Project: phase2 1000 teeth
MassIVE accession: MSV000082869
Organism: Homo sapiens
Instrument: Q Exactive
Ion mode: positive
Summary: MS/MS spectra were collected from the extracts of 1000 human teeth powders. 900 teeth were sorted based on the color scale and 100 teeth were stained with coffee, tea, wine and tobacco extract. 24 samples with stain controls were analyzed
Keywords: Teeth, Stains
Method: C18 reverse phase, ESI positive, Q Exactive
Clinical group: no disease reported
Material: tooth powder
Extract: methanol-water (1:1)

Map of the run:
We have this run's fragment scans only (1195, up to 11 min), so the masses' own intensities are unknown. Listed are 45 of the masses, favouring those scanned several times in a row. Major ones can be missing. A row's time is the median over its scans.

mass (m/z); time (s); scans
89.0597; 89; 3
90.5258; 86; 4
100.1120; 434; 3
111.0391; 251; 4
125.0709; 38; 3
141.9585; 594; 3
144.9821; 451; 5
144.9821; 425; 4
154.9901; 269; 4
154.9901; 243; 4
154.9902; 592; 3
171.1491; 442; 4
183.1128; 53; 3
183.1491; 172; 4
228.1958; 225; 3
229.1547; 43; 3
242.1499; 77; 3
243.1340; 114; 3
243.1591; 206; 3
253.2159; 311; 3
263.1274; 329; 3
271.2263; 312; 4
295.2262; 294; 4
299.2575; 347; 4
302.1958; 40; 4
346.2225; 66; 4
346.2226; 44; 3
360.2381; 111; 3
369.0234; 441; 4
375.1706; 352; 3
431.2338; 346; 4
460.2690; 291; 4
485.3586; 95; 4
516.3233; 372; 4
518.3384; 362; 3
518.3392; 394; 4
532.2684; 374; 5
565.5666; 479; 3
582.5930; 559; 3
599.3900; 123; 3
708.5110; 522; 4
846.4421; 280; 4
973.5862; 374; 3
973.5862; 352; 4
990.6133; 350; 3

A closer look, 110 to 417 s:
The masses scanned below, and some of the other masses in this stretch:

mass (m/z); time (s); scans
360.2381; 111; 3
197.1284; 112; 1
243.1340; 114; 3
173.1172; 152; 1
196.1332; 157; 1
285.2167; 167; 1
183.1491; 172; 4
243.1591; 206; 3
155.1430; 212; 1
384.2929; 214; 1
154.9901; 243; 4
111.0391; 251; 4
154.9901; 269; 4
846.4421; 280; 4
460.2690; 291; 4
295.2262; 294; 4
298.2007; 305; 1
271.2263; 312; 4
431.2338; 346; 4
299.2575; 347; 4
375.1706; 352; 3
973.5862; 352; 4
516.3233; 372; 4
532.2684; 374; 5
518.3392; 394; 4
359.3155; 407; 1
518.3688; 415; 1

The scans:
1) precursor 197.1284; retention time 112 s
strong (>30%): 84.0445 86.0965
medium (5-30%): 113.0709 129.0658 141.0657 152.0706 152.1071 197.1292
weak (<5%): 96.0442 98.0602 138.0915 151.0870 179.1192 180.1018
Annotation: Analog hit: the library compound | C=CC=CC(=O)NCCCCCN | [M+H]+ | delta +13.9793 | +O -H2. Ion C10H17N2O2+, neutral C10H16N2O2. The formula is firmer than the structure.
Peak assignments: 197.1292 = C10H17N2O2+ precursor; 180.1018 = C10H14NO2+ (loss of NH3); 152.1071 = C9H14NO+ (loss of CH3NO); 152.0706 = C8H10NO2+ (loss of C2H7N); 151.0870 = C8H11N2O+ (loss of C2H6O); 141.0657 = C6H9N2O2+ (loss of C4H8); 138.0915 = C8H12NO+ (loss of C2H5NO); 113.0709 = C5H9N2O+ (loss of C5H8O); 98.0602 = C5H8NO+ (loss of C5H9NO); 96.0442 = C5H6NO+; 86.0965 = C5H12N+; 84.0445 = C4H6NO+

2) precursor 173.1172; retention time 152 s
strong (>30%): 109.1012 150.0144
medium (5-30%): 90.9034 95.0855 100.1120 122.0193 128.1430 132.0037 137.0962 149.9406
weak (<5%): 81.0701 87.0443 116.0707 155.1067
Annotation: Likely formula C9H16O3 ([M+H]+, ion C9H17O3+).
Chance of each structure for C9H16O3 [M+H]+: FA 9:1+1O, O=CCCCCCCCC(=O)O (6%); 8-oxo-nonanoic acid, CC(=O)CCCCCCC(=O)O (6%); other (88%)
Peak assignments: 137.0962 = C9H13O+ (loss of 2 H2O); 109.1012 = C8H13+ (loss of CH2O2 + H2O); 95.0855 = C7H11+ (loss of C2H6O3)

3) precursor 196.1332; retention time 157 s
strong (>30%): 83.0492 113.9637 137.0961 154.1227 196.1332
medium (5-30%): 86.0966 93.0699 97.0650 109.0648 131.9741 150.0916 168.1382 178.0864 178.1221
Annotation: Ion formula C11H18NO2+; adduct and structure open.
Peak assignments: 196.1332 = C11H18NO2+ precursor; 178.1221 = C11H16NO+ (loss of H2O); 168.1382 = C10H18NO+ (loss of CO); 154.1227 = C9H16NO+ (loss of C2H2O); 150.0916 = C9H12NO+ (loss of C2H6O); 137.0961 = C9H13O+ (loss of C2H5NO); 109.0648 = C7H9O+ (loss of C4H9NO); 97.0650 = C6H9O+ (loss of C5H9NO); 93.0699 = C7H9+; 86.0966 = C5H12N+; 83.0492 = C5H7O+

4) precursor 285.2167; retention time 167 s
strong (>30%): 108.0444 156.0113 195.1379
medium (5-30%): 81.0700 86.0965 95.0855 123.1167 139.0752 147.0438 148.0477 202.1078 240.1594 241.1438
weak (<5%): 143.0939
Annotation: Precursor loses C2H7N to 240.1594. Low-mass fragments fit 123.1167 C9H15+, 95.0855 C7H11+, 86.0965 C5H12N+, 81.0700 C6H9+.

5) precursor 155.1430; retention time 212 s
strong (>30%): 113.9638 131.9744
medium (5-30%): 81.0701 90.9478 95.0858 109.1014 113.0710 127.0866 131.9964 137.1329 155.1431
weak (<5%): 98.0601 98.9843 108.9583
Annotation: Likely formula C10H18O ([M+H]+, ion C10H19O+). Some main peaks are unassigned, so the spectrum may be mixed.

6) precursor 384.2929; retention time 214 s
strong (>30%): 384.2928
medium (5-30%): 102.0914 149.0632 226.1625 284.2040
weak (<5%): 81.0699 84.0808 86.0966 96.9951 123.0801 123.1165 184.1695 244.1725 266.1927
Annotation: Ranked ion formulas (unconfirmed): C22H42NO2S+ 0.68. The first would be C22H41NO2S as [M+H]+. Assuming C22H42NO2S+: assigned product ions: 284.2040 C16H30NOS+, 266.1927 C16H28NS+, 244.1725 C13H26NOS+, 226.1625 C13H24NS+, 184.1695 C11H22NO+, 149.0632 C6H13O2S+, 123.1165 C9H15+, 102.0914 C5H12NO+, 84.0808 C5H10N+, 81.0699 C6H9+.

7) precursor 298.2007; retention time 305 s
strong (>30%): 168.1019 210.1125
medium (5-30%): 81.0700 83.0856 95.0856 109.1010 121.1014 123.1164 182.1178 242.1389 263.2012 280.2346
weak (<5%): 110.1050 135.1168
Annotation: Likely formula C16H27NO4 ([M+H]+, ion C16H28NO4+).
Peak assignments: 242.1389 = C12H20NO4+ (loss of C4H8); 210.1125 = C11H16NO3+ (loss of C5H12O); 182.1178 = C10H16NO2+; 168.1019 = C9H14NO2+; 123.1164 = C9H15+; 121.1014 = C9H13+; 109.1010 = C8H13+; 95.0856 = C7H11+; 83.0856 = C6H11+; 81.0700 = C6H9+

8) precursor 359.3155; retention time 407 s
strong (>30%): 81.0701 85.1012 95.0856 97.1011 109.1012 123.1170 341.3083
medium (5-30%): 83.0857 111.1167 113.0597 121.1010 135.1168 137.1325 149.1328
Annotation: Probably MG 18:0, C21H42O4, as [M+H]+.
Peak assignments: 149.1328 = C11H17+; 137.1325 = C10H17+; 135.1168 = C10H15+; 123.1170 = C9H15+; 121.1010 = C9H13+; 113.0597 = C6H9O2+; 111.1167 = C8H15+; 109.1012 = C8H13+; 97.1011 = C7H13+; 95.0856 = C7H11+; 85.1012 = C6H13+; 83.0857 = C6H11+; 81.0701 = C6H9+

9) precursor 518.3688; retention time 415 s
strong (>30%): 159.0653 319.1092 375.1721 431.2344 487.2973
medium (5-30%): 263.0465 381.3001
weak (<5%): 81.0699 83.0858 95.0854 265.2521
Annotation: Best ion formula, uncertain: C27H52NO8+. Another ion of the same compound would help confirm this. Some main peaks are unassigned, so the spectrum may be mixed.

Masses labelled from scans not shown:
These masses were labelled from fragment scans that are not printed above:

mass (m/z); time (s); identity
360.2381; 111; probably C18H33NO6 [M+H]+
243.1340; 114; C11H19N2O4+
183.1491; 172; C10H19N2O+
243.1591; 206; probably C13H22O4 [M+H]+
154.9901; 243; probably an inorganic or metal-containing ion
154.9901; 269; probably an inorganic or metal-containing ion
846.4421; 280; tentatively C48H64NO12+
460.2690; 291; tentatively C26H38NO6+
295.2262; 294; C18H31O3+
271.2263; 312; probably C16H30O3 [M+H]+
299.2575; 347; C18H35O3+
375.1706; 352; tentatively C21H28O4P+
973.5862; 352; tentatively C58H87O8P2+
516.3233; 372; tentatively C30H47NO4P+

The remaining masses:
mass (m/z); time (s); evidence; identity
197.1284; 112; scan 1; probably C10H16N2O2 [M+H]+
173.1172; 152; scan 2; probably C9H16O3 [M+H]+
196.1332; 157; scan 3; C11H18NO2+
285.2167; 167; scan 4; unlabelled
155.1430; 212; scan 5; probably C10H18O [M+H]+ (the spectrum may be mixed)
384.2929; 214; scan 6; unlabelled
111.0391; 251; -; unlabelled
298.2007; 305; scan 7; probably C16H27NO4 [M+H]+
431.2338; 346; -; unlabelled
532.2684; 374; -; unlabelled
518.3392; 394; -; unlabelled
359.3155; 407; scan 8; likely MG 18:0, C21H42O4 [M+H]+
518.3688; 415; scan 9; tentatively C27H52NO8+ (the spectrum may be mixed)